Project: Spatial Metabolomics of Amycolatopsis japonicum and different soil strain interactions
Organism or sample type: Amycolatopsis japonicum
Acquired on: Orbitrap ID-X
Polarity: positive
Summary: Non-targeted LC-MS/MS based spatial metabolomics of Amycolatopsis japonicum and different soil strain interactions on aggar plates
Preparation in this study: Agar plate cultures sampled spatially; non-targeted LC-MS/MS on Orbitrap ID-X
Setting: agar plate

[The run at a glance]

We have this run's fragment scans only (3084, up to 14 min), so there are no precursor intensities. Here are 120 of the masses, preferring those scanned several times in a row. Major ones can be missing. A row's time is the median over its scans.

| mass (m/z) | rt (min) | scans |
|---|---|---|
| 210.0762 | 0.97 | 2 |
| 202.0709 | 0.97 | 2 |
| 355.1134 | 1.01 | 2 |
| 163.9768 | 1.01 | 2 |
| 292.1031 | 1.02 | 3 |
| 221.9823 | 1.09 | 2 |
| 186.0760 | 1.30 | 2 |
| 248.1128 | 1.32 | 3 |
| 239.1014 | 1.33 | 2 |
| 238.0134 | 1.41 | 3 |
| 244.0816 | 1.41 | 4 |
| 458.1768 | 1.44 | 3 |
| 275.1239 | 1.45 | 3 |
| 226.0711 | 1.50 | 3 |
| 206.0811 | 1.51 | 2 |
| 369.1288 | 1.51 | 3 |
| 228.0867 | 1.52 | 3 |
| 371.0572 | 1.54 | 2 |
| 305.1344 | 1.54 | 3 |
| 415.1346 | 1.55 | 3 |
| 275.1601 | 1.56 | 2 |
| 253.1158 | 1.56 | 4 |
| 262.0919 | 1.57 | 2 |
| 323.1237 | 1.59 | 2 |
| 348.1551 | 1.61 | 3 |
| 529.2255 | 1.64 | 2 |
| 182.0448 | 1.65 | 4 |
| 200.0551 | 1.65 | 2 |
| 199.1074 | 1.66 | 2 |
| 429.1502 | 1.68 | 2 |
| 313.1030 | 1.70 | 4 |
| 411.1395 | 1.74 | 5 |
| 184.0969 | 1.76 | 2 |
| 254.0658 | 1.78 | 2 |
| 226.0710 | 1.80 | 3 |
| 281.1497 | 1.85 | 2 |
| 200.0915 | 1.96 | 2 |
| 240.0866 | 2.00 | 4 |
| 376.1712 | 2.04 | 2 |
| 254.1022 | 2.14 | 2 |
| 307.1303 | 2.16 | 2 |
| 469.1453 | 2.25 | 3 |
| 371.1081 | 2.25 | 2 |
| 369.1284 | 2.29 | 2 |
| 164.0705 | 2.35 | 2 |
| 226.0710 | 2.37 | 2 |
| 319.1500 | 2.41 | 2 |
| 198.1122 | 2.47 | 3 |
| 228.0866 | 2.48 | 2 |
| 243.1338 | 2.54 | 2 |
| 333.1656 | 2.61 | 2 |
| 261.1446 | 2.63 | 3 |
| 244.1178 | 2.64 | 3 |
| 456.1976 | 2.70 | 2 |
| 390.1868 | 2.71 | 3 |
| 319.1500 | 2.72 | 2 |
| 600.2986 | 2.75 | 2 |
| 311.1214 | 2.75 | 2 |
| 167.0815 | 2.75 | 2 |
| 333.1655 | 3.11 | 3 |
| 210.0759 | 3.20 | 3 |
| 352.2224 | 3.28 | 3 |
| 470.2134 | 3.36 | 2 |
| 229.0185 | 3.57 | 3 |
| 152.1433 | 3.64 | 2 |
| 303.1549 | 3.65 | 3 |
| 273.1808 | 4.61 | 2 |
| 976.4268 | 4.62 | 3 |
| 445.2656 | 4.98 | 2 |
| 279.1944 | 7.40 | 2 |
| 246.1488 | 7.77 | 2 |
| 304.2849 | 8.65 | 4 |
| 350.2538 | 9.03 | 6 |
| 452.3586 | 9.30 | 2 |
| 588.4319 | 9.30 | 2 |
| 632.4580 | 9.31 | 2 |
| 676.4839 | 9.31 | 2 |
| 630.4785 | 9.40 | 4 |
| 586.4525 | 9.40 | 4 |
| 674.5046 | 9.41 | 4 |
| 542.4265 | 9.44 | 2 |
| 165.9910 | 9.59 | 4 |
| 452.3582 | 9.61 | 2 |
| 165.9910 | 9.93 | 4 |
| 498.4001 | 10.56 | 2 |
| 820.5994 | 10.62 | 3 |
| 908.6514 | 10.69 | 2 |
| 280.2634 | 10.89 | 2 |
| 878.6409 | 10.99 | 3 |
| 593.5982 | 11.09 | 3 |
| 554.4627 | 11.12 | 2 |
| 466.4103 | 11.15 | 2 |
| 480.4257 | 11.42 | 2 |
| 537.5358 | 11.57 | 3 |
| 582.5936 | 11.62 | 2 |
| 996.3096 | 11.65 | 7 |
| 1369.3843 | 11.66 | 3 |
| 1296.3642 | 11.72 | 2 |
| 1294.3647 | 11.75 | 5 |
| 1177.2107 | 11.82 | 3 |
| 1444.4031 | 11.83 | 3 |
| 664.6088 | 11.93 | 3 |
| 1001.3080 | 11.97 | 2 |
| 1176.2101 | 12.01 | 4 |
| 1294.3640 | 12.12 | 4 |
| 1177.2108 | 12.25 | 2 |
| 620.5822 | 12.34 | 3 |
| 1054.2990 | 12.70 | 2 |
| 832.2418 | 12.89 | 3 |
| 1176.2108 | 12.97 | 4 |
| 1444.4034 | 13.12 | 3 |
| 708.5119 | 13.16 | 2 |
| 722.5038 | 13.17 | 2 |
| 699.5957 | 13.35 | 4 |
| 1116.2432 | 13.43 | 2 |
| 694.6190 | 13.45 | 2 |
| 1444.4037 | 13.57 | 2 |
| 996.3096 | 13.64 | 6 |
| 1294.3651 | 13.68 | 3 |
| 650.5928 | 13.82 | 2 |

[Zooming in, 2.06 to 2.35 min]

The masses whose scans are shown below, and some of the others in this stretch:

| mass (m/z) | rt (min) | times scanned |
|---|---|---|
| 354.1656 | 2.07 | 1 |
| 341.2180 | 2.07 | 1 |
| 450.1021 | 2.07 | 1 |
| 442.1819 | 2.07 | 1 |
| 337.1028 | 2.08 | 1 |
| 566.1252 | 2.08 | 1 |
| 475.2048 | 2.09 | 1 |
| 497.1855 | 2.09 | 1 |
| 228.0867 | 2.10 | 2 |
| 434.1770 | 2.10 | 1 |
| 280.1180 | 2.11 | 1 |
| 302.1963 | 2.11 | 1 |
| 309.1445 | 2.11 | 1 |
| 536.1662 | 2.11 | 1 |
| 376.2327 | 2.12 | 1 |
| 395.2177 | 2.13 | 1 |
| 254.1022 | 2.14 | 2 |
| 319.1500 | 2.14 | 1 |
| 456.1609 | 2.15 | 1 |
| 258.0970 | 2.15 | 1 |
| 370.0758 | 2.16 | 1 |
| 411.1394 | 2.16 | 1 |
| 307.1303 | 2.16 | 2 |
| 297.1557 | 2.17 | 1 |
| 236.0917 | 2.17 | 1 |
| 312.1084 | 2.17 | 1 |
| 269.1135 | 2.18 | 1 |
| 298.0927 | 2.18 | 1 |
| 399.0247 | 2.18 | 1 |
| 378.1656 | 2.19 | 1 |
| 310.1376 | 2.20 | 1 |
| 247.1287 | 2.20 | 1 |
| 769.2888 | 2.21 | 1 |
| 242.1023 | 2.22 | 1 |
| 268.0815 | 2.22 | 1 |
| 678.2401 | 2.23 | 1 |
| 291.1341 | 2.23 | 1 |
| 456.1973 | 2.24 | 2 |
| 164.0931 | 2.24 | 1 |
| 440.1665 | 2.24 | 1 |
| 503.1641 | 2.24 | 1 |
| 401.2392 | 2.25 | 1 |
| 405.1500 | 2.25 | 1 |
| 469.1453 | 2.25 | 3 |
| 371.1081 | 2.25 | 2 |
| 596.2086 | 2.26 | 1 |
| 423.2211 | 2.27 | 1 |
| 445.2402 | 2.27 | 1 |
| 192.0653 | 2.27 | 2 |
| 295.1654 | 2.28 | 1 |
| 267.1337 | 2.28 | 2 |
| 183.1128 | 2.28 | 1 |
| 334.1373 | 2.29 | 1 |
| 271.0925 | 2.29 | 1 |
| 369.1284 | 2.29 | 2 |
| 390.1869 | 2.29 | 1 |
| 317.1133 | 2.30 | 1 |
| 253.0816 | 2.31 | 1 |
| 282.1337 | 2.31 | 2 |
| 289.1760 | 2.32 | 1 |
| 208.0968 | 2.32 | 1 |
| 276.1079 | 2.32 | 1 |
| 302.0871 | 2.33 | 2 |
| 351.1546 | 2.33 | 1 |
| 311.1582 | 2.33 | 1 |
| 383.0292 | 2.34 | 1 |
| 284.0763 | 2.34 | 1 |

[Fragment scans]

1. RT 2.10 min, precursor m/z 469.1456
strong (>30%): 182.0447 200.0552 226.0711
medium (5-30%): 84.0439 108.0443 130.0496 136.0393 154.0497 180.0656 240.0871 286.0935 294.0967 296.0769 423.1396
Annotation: C20H25N2O11+; most likely C20H24N2O11 as [M+H]+. No structure assigned. (p = 0.78).
Fragment ions: 423.1396 C19H23N2O9+ (loss of CH2O2) | 296.0769 C13H14NO7+ | 294.0967 C14H16NO6+ | 286.0935 C15H14N2O4+• | 240.0871 C11H14NO5+ | 226.0711 C10H12NO5+ | 200.0552 C8H10NO5+ | 182.0447 C8H8NO4+ | 180.0656 C9H10NO3+ | 154.0497 C7H8NO3+ | 136.0393 C7H6NO2+ | 130.0496 C5H8NO3+ | 108.0443 C6H6NO+ | 84.0439 C4H6NO+

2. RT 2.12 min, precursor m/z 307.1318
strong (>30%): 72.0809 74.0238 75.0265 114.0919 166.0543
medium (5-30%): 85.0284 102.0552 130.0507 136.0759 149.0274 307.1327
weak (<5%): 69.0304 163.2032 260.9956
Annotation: Best ion formula, uncertain: C12H23N2O5S+. (p = 0.53).
Candidates for C12H22N2O5S [M+H]+, with the chance of each: 0.20 CC(=O)NC(C(=O)NC(CCS(C)=O)C(=O)O)C(C)C (in silico) | 0.80 not listed
Fragment ions: 307.1327 C12H23N2O5S+ (precursor) | 149.0274 C5H9O3S+ | 136.0759 C8H10NO+ | 114.0919 C6H12NO+ | 102.0552 C4H8NO2+ | 85.0284 C4H5O2+ | 75.0265 C3H7S+ | 74.0238 C2H4NO2+ | 72.0809 C4H10N+

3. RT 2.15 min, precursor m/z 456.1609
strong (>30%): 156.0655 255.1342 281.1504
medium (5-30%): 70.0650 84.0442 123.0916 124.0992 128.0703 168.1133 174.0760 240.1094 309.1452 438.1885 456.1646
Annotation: Small ions: 174.0760 C7H12NO4+, 168.1133 C8H14N3O+, 156.0655 C7H10NO3+, 128.0703 C6H10NO2+, 123.0916 C7H11N2+, 84.0442 C4H6NO+, 70.0650 C4H8N+. Formula: undetermined. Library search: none.

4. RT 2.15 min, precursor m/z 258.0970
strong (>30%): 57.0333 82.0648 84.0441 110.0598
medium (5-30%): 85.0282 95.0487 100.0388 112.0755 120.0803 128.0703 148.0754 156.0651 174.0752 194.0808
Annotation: C11H16NO6+; most likely C11H15NO6 as [M+H]+. No structure assigned. (p = 0.72).
Fragment ions: 194.0808 C10H12NO3+ (loss of CH2O2 + H2O) | 174.0752 C7H12NO4+ (loss of C4H4O2) | 156.0651 C7H10NO3+ | 148.0754 C9H10NO+ | 128.0703 C6H10NO2+ | 120.0803 C8H10N+ | 112.0755 C6H10NO+ | 110.0598 C6H8NO+ | 100.0388 C4H6NO2+ | 95.0487 C6H7O+ | 85.0282 C4H5O2+ | 84.0441 C4H6NO+ | 82.0648 C5H8N+ | 57.0333 C3H5O+

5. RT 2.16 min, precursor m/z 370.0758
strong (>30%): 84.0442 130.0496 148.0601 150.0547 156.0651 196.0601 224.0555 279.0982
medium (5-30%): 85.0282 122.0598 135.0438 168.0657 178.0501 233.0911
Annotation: Small ions: 168.0657 C8H10NO3+, 156.0651 C7H10NO3+, 148.0601 C5H10NO4+, 130.0496 C5H8NO3+, 122.0598 C7H8NO+, 85.0282 C4H5O2+, 84.0442 C4H6NO+. Formula: undetermined. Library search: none.

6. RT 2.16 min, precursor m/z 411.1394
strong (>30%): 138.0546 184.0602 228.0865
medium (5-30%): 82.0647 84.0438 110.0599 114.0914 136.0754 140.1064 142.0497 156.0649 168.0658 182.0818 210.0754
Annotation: Formula candidates: C18H23N2O9+, score 0.68. The first would be C18H22N2O9 as [M+H]+. If C18H23N2O9+: assigned product ions: 228.0865 C10H14NO5+, 210.0754 C10H12NO4+, 184.0602 C8H10NO4+, 182.0818 C9H12NO3+, 168.0658 C8H10NO3+, 156.0649 C7H10NO3+, 142.0497 C6H8NO3+, 140.1064 C8H14NO+, 138.0546 C7H8NO2+, 136.0754 C8H10NO+, 114.0914 C6H12NO+, 110.0599 C6H8NO+, 84.0438 C4H6NO+, 82.0647 C5H8N+. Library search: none.

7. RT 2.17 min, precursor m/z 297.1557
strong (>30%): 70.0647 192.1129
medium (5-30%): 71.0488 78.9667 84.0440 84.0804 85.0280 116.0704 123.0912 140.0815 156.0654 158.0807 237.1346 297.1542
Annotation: C13H21N4O4+; most likely C13H20N4O4 as [M+H]+. No structure assigned. (p = 0.92).
Candidates for C13H20N4O4 [M+H]+, with the chance of each: 0.12 CC(=O)NC(CCCNc1nc(C)c(O)c(C)n1)C(=O)O (in silico) | 0.08 CC(=O)NC(CCCNc1nc(C)cc(CO)n1)C(=O)O (in silico) | 0.80 not listed
Fragment ions: 297.1542 C13H21N4O4+ (precursor) | 237.1346 C11H17N4O2+ (loss of C2H4O2) | 192.1129 C10H14N3O+ | 158.0807 C7H12NO3+ | 156.0654 C7H10NO3+ | 140.0815 C6H10N3O+ | 123.0912 C7H11N2+ | 116.0704 C5H10NO2+ | 85.0280 C4H5O2+ | 84.0804 C5H10N+ | 84.0440 C4H6NO+ | 71.0488 C4H7O+ | 70.0647 C4H8N+

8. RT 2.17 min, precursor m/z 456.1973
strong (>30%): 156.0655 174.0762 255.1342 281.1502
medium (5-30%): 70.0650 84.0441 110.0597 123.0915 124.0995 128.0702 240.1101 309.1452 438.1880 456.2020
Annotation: Best ion formula, uncertain: C20H30N3O9+. Another ion of the same compound would help confirm this. (p = 0.51).
Fragment ions: 456.2020 C20H30N3O9+ (precursor) | 255.1342 C12H19N2O4+ | 240.1101 C11H16N2O4+• | 174.0762 C7H12NO4+ | 156.0655 C7H10NO3+ | 128.0702 C6H10NO2+ | 123.0915 C7H11N2+ | 110.0597 C6H8NO+ | 84.0441 C4H6NO+ | 70.0650 C4H8N+

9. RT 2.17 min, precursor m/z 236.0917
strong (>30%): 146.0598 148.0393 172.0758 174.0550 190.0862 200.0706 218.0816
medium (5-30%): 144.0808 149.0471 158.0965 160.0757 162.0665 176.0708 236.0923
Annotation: C12H14NO4+; most likely C12H13NO4 as [M+H]+. No structure assigned. (p = 0.89).
Fragment ions: 236.0923 C12H14NO4+ (precursor) | 218.0816 C12H12NO3+ (loss of H2O) | 200.0706 C12H10NO2+ (loss of 2 H2O) | 190.0862 C11H12NO2+ (loss of CH2O2) | 176.0708 C10H10NO2+ (loss of C2H4O2) | 174.0550 C10H8NO2+ (loss of C2H6O2) | 172.0758 C11H10NO+ (loss of CH2O2 + H2O) | 162.0665 C10H10O2+• | 160.0757 C10H10NO+ (loss of C2H4O3) | 158.0965 C11H12N+ (loss of CH2O4) | 149.0471 C8H7NO2+• | 148.0393 C8H6NO2+ (loss of C4H8O2) | 146.0598 C9H8NO+ (loss of C3H6O3) | 144.0808 C10H10N+ (loss of C2H4O4)

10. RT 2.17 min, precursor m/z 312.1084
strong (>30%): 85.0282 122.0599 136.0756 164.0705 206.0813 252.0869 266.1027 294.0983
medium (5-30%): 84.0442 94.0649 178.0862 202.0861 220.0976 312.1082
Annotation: Best ion formula, uncertain: C14H18NO7+. (p = 0.87).
Fragment ions: 312.1082 C14H18NO7+ (precursor) | 266.1027 C13H16NO5+ (loss of CH2O2) | 252.0869 C12H14NO5+ (loss of C2H4O2) | 206.0813 C11H12NO3+ | 202.0861 C12H12NO2+ | 178.0862 C10H12NO2+ | 164.0705 C9H10NO2+ | 136.0756 C8H10NO+ | 122.0599 C7H8NO+ | 94.0649 C6H8N+ | 85.0282 C4H5O2+ | 84.0442 C4H6NO+

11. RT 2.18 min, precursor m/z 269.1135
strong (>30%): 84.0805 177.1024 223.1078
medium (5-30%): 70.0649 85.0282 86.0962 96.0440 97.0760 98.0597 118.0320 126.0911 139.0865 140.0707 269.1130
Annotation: C12H17N2O5+; most likely C12H16N2O5 as [M+H]+. No structure assigned. (p = 0.79).
Fragment ions: 269.1130 C12H17N2O5+ (precursor) | 223.1078 C11H15N2O3+ (loss of CH2O2) | 177.1024 C10H13N2O+ (loss of C2H4O4) | 140.0707 C7H10NO2+ | 139.0865 C7H11N2O+ | 126.0911 C7H12NO+ | 98.0597 C5H8NO+ | 97.0760 C5H9N2+ | 96.0440 C5H6NO+ | 86.0962 C5H12N+ | 85.0282 C4H5O2+ | 84.0805 C5H10N+ | 70.0649 C4H8N+

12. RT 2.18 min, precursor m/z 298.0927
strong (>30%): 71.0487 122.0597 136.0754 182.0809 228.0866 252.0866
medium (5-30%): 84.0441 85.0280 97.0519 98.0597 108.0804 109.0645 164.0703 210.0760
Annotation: C13H16NO7+; most likely C13H15NO7 as [M+H]+. No structure assigned. (p = 0.85).
Fragment ions: 252.0866 C12H14NO5+ (loss of CH2O2) | 228.0866 C10H14NO5+ (loss of C3H2O2) | 210.0760 C10H12NO4+ (loss of C3H4O3) | 182.0809 C9H12NO3+ | 164.0703 C9H10NO2+ | 136.0754 C8H10NO+ | 122.0597 C7H8NO+ | 109.0645 C7H9O+ | 108.0804 C7H10N+ | 98.0597 C5H8NO+ | 85.0280 C4H5O2+ | 84.0441 C4H6NO+ | 71.0487 C4H7O+

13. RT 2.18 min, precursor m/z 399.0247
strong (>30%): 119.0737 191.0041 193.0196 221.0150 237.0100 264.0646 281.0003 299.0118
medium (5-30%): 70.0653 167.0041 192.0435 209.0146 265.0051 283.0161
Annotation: Small ions: 70.0653 C4H8N+. Formula: undetermined. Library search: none.

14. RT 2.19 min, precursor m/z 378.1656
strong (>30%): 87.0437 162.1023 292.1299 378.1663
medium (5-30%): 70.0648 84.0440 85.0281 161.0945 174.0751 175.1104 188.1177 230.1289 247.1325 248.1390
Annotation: Best ion formula, uncertain: C18H24N3O6+. (p = 0.64).
Candidates for C18H20N2O6 [M+NH4]+, with the chance of each: 0.12 Antibiotic SF 2140, COC(=O)C1CC(O)C(O)C(n2cc(CC#N)c3c(OC)cccc32)O1 | 0.88 not listed
Fragment ions: 378.1663 C18H24N3O6+ (precursor) | 292.1299 C16H20O5+• | 248.1390 C13H18N3O2+ | 247.1325 C15H19O3+ | 230.1289 C13H16N3O+ | 188.1177 C11H14N3+ | 174.0751 C7H12NO4+ | 162.1023 C9H12N3+ | 161.0945 C9H11N3+• | 87.0437 C4H7O2+ | 85.0281 C4H5O2+ | 84.0440 C4H6NO+ | 70.0648 C4H8N+

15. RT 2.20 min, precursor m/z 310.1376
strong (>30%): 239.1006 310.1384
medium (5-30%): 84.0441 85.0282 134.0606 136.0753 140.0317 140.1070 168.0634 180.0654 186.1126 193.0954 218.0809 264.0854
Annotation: Small ions: 140.1070 C8H14NO+, 136.0753 C8H10NO+, 85.0282 C4H5O2+, 84.0441 C4H6NO+. Formula: undetermined. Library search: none.

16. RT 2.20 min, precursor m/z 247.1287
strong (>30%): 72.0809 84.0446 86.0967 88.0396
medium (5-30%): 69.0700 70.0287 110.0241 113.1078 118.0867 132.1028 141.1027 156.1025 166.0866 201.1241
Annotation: The ion is C10H19N2O5+. (p = 1.00). Class: Carboxylic acids and derivatives.
Fragment ions: 201.1241 C9H17N2O3+ (loss of CH2O2) | 166.0866 C9H12NO2+ | 156.1025 C8H14NO2+ (loss of C2H5NO3) | 141.1027 C7H13N2O+ | 118.0867 C5H12NO2+ | 113.1078 C6H13N2+ | 110.0241 C5H4NO2+ | 88.0396 C3H6NO2+ | 86.0967 C5H12N+ | 84.0446 C4H6NO+ | 72.0809 C4H10N+ | 70.0287 C3H4NO+ | 69.0700 C5H9+

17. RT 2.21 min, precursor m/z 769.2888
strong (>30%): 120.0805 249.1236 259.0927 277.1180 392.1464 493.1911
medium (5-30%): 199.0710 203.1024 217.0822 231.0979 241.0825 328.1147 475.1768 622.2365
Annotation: C32H45N6O16+; most likely C32H44N6O16 as [M+H]+. No structure assigned. (p = 0.99).
Fragment ions: 328.1147 C15H20O8+• | 277.1180 C14H17N2O4+ | 249.1236 C13H17N2O3+ | 241.0825 C11H9N6O+ | 203.1024 C8H15N2O4+ | 199.0710 C8H11N2O4+ | 120.0805 C8H10N+

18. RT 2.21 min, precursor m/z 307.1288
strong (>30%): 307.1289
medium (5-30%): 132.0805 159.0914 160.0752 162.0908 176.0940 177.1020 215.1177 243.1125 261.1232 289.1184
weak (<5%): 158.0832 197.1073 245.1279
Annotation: C15H19N2O5+; most likely C15H18N2O5 as [M+H]+. No structure assigned. (p = 0.91).
Fragment ions: 307.1289 C15H19N2O5+ (precursor) | 289.1184 C15H17N2O4+ (loss of H2O) | 261.1232 C14H17N2O3+ (loss of CH2O2) | 245.1279 C14H17N2O2+ (loss of CH2O3) | 243.1125 C14H15N2O2+ (loss of CH2O2 + H2O) | 215.1177 C13H15N2O+ (loss of C2H4O4) | 197.1073 C13H13N2+ | 177.1020 C10H13N2O+ | 176.0940 C10H12N2O+• | 162.0908 C10H12NO+ | 160.0752 C10H10NO+ | 159.0914 C10H11N2+ | 158.0832 C10H10N2+• | 132.0805 C9H10N+

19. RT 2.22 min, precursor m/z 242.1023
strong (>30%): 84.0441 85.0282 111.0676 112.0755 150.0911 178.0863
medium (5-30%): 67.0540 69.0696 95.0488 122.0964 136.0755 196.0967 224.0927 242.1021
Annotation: The ion is C11H16NO5+. (p = 0.99).
Fragment ions: 242.1021 C11H16NO5+ (precursor) | 196.0967 C10H14NO3+ (loss of CH2O2) | 178.0863 C10H12NO2+ (loss of CH2O2 + H2O) | 150.0911 C9H12NO+ (loss of C2H4O4) | 136.0755 C8H10NO+ | 122.0964 C8H12N+ | 112.0755 C6H10NO+ | 95.0488 C6H7O+ | 85.0282 C4H5O2+ | 84.0441 C4H6NO+ | 69.0696 C5H9+ | 67.0540 C5H7+

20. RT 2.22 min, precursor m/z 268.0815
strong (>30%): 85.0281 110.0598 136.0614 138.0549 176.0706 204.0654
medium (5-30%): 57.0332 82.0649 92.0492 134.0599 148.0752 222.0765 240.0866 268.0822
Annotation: The ion is C12H14NO6+. (p = 0.95).
Fragment ions: 268.0822 C12H14NO6+ (precursor) | 240.0866 C11H14NO5+ (loss of CO) | 222.0765 C11H12NO4+ (loss of CH2O2) | 204.0654 C11H10NO3+ (loss of CH2O2 + H2O) | 176.0706 C10H10NO2+ (loss of C2H4O4) | 148.0752 C9H10NO+ | 138.0549 C7H8NO2+ | 134.0599 C8H8NO+ | 110.0598 C6H8NO+ | 92.0492 C6H6N+ | 85.0281 C4H5O2+ | 82.0649 C5H8N+ | 57.0332 C3H5O+

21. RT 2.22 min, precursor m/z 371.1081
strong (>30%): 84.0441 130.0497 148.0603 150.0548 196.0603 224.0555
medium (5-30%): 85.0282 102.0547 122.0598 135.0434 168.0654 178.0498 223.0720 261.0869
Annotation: Ion C15H19N2O9+; neutral C15H18N2O9, RDBE 8; structure open.
Fragment ions: 261.0869 C13H13N2O4+ | 224.0555 C10H10NO5+ | 196.0603 C9H10NO4+ | 178.0498 C9H8NO3+ | 168.0654 C8H10NO3+ | 150.0548 C8H8NO2+ | 148.0603 C5H10NO4+ | 135.0434 C8H7O2+ | 130.0497 C5H8NO3+ | 122.0598 C7H8NO+ | 102.0547 C4H8NO2+ | 85.0282 C4H5O2+ | 84.0441 C4H6NO+

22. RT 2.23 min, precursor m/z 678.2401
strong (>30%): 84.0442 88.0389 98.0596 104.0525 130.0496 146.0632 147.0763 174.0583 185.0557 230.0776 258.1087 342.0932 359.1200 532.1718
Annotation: Small ions: 147.0763 C5H11N2O3+, 130.0496 C5H8NO3+, 98.0596 C5H8NO+, 88.0389 C3H6NO2+, 84.0442 C4H6NO+. Formula: undetermined. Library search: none.

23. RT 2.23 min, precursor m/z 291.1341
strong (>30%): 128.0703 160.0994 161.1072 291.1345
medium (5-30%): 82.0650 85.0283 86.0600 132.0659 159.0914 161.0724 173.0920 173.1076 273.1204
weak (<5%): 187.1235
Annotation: Best ion formula, uncertain: C15H19N2O4+. (p = 0.57).
Fragment ions: 291.1345 C15H19N2O4+ (precursor) | 187.1235 C12H15N2+ | 173.1076 C11H13N2+ | 173.0920 C7H13N2O3+ | 161.1072 C10H13N2+ | 160.0994 C10H12N2+• | 159.0914 C10H11N2+ | 132.0659 C5H10NO3+ | 128.0703 C6H10NO2+ | 86.0600 C4H8NO+ | 85.0283 C4H5O2+ | 82.0650 C5H8N+

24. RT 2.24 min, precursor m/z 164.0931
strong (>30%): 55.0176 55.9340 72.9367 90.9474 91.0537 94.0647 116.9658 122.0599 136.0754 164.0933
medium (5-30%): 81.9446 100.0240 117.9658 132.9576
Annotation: Small ions: 136.0754 C8H10NO+, 122.0599 C7H8NO+, 94.0647 C6H8N+, 91.0537 C7H7+. Formula: undetermined. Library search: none.

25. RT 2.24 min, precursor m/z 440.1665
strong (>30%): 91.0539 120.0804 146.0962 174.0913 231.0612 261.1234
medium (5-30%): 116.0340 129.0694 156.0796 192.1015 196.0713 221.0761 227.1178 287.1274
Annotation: C19H26N3O9+; most likely C19H25N3O9 as [M+H]+. No structure assigned. (p = 0.77).
Fragment ions: 287.1274 C17H19O4+ | 261.1234 C14H17N2O3+ | 231.0612 C8H11N2O6+ | 227.1178 C14H15N2O+ | 221.0761 C7H13N2O6+ | 196.0713 C8H10N3O3+ | 192.1015 C11H14NO2+ | 174.0913 C11H12NO+ | 156.0796 C11H10N+ | 146.0962 C10H12N+ | 129.0694 C10H9+ | 120.0804 C8H10N+ | 116.0340 C4H6NO3+ | 91.0539 C7H7+

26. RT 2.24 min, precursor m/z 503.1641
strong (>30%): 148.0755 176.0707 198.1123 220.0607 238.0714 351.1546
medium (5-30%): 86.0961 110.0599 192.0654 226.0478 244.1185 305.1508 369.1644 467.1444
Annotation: Best ion formula, uncertain: C17H32N2O13P+. (p = 0.70).
Candidates for C17H31N2O13P [M+H]+, with the chance of each: 0.08 CC(C)CC(NC(=O)CCC(NCC(=O)C(O)C(O)C(O)COP(=O)(O)O)C(=O)O)C(=O)O (in silico) | 0.04 CCC(C)C(NC(=O)CCC(NCC(=O)C(O)C(O)C(O)COP(=O)(O)O)C(=O)O)C(=O)O (in silico) | 0.88 not listed
Fragment ions: 305.1508 C14H26O5P+ | 244.1185 C11H18NO5+ | 238.0714 C11H12NO5+ | 226.0478 C6H13NO6P+ | 220.0607 C11H10NO4+ | 198.1123 C10H16NO3+ | 192.0654 C10H10NO3+ | 176.0707 C10H10NO2+ | 148.0755 C9H10NO+ | 110.0599 C6H8NO+ | 86.0961 C5H12N+

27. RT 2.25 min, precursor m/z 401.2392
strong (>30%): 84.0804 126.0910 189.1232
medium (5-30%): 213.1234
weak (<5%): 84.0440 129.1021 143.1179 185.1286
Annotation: C18H33N4O6+; most likely C18H32N4O6 as [M+H]+. No structure assigned. (p = 1.00).
Candidates for C18H32N4O6 [M+H]+, with the chance of each: 0.43 CC(=O)NCCCCC(NC(=O)C(CCCCNC(C)=O)NC(C)=O)C(=O)O | 0.57 not listed
Fragment ions: 213.1234 C10H17N2O3+ | 189.1232 C8H17N2O3+ | 126.0910 C7H12NO+ | 84.0804 C5H10N+

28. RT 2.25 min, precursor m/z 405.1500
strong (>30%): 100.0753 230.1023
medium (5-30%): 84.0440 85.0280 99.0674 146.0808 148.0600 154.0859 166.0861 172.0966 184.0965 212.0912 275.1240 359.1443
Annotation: C16H25N2O10+; most likely C16H24N2O10 as [M+H]+. No structure assigned. (p = 0.83). Class: Carboxylic acids and derivatives.
Fragment ions: 359.1443 C15H23N2O8+ (loss of CH2O2) | 275.1240 C11H19N2O6+ | 230.1023 C10H16NO5+ | 212.0912 C10H14NO4+ | 184.0965 C9H14NO3+ | 172.0966 C8H14NO3+ | 166.0861 C9H12NO2+ | 154.0859 C8H12NO2+ | 148.0600 C5H10NO4+ | 146.0808 C6H12NO3+ | 100.0753 C5H10NO+ | 85.0280 C4H5O2+ | 84.0440 C4H6NO+

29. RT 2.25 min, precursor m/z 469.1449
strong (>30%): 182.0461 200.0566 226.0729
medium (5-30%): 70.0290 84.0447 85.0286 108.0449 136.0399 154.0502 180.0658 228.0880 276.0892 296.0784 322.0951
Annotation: C20H25N2O11+; most likely C20H24N2O11 as [M+H]+. No structure assigned. (p = 0.78).
Fragment ions: 322.0951 C18H14N2O4+• | 276.0892 C17H12N2O2+• | 226.0729 C13H10N2O2+• | 180.0658 C9H10NO3+ | 154.0502 C7H8NO3+ | 136.0399 C7H6NO2+ | 108.0449 C6H6NO+ | 85.0286 C4H5O2+ | 84.0447 C4H6NO+ | 70.0290 C3H4NO+

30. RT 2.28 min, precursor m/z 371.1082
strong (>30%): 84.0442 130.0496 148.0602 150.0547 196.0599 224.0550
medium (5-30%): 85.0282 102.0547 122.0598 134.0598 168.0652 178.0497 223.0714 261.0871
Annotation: C15H19N2O9+ fits the precursor's mass; [M+H]+ of C15H18N2O9. Structure not assigned.
Fragment ions: 261.0871 C13H13N2O4+ | 224.0550 C10H10NO5+ | 223.0714 C10H11N2O4+ | 196.0599 C9H10NO4+ | 178.0497 C9H8NO3+ | 168.0652 C8H10NO3+ | 150.0547 C8H8NO2+ | 148.0602 C5H10NO4+ | 134.0598 C8H8NO+ | 130.0496 C5H8NO3+ | 122.0598 C7H8NO+ | 102.0547 C4H8NO2+ | 85.0282 C4H5O2+ | 84.0442 C4H6NO+

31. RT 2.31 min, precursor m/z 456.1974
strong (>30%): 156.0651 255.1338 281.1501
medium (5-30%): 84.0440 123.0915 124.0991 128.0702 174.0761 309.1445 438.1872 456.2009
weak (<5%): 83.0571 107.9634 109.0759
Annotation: Formula candidates: C20H30N3O9+, score 0.82. The first would be C20H29N3O9 as [M+H]+. If C20H30N3O9+: assigned ions: 438.1872 C20H28N3O8+, 309.1445 C15H21N2O5+, 281.1501 C14H21N2O4+, 255.1338 C12H19N2O4+, 174.0761 C7H12NO4+, 156.0651 C7H10NO3+, 128.0702 C6H10NO2+, 123.0915 C7H11N2+, 109.0759 C6H9N2+, 84.0440 C4H6NO+. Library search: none.

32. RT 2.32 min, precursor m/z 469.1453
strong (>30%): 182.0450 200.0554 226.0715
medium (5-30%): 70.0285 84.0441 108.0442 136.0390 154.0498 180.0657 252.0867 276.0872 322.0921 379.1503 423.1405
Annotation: C20H25N2O11+; most likely C20H24N2O11 as [M+H]+. No structure assigned. (p = 0.79).
Fragment ions: 423.1405 C19H23N2O9+ (loss of CH2O2) | 379.1503 C18H23N2O7+ (loss of C2H2O4) | 322.0921 C15H16NO7+ | 276.0872 C14H14NO5+ | 252.0867 C12H14NO5+ | 226.0715 C10H12NO5+ | 200.0554 C8H10NO5+ | 182.0450 C8H8NO4+ | 180.0657 C9H10NO3+ | 154.0498 C7H8NO3+ | 136.0390 C7H6NO2+ | 108.0442 C6H6NO+ | 84.0441 C4H6NO+ | 70.0285 C3H4NO+

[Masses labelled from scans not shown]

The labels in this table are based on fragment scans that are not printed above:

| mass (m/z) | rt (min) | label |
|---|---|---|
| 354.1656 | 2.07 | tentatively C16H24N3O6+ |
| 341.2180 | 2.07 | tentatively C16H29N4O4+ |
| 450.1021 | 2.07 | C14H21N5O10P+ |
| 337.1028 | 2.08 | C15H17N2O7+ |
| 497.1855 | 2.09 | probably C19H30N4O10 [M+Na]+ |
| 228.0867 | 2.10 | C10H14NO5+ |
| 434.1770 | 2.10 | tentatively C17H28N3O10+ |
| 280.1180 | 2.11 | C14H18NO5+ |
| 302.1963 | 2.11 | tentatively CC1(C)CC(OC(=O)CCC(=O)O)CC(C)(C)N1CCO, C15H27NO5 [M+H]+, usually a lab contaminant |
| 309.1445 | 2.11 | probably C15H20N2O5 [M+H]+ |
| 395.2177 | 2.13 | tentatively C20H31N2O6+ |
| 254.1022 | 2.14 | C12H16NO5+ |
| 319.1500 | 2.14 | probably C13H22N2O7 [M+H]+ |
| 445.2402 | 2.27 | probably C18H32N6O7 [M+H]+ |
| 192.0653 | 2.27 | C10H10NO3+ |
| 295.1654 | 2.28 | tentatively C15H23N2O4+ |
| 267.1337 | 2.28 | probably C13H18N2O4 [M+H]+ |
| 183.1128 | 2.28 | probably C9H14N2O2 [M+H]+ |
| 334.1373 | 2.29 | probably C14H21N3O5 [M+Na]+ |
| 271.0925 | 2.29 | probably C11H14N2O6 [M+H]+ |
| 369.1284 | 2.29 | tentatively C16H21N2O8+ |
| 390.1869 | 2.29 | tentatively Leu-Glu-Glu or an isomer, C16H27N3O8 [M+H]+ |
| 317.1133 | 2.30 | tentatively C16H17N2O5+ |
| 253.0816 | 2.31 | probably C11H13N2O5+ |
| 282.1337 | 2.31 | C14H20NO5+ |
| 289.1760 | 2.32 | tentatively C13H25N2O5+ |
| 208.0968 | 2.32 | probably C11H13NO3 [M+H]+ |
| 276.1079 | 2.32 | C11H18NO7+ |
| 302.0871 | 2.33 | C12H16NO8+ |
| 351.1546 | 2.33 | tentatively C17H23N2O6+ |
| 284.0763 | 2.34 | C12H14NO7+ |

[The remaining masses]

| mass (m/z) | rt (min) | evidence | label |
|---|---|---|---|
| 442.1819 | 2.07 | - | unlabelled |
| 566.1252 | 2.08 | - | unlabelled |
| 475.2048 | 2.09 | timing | probably [M+H]+ of the molecule that gives 497.1855 (C19H30N4O10) |
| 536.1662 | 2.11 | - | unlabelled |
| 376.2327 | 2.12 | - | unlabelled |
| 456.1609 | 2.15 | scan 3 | unlabelled |
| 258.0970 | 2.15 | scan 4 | probably C11H15NO6 [M+H]+ |
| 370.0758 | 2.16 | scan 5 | unlabelled |
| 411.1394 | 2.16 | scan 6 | unlabelled |
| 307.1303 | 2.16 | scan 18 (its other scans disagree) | probably C15H18N2O5 [M+H]+ |
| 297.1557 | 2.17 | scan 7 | probably C13H20N4O4 [M+H]+ |
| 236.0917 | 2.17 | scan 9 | probably C12H13NO4 [M+H]+ |
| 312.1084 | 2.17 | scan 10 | tentatively C14H18NO7+ |
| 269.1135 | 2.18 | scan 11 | probably C12H16N2O5 [M+H]+ |
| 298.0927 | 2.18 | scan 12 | probably C13H15NO7 [M+H]+ |
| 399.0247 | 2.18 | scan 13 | unlabelled |
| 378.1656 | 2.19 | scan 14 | tentatively C18H24N3O6+ |
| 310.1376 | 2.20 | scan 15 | unlabelled |
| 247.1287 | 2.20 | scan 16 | C10H19N2O5+ |
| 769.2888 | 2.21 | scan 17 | probably C32H44N6O16 [M+H]+ |
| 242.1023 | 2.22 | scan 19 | C11H16NO5+ |
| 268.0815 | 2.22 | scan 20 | C12H14NO6+ |
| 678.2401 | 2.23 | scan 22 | unlabelled |
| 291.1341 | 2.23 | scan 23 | tentatively C15H19N2O4+ |
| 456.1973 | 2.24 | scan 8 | tentatively C20H30N3O9+ |
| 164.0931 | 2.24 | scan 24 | unlabelled |
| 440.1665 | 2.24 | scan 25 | probably C19H25N3O9 [M+H]+ |
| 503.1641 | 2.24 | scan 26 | tentatively C17H32N2O13P+ |
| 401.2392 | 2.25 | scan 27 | probably C18H32N4O6 [M+H]+ |
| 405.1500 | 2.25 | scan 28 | probably C16H24N2O10 [M+H]+ |
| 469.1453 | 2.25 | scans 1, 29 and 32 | probably C20H24N2O11 [M+H]+ |
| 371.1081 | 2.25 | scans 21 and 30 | probably C15H18N2O9 [M+H]+ |
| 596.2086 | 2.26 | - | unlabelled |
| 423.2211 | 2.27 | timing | probably [M+Na]+ of the molecule that gives 401.2392 (C18H32N4O6) |
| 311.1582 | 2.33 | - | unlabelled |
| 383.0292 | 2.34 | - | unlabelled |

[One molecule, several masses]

- At 2.09 min, 2 masses probably come from one molecule, C19H30N4O10: 497.1855 [M+Na]+ and 475.2048 [M+H]+.
- At 2.25 min, 2 masses probably come from one molecule, C18H32N4O6: 401.2392 [M+H]+ and 423.2211 [M+Na]+.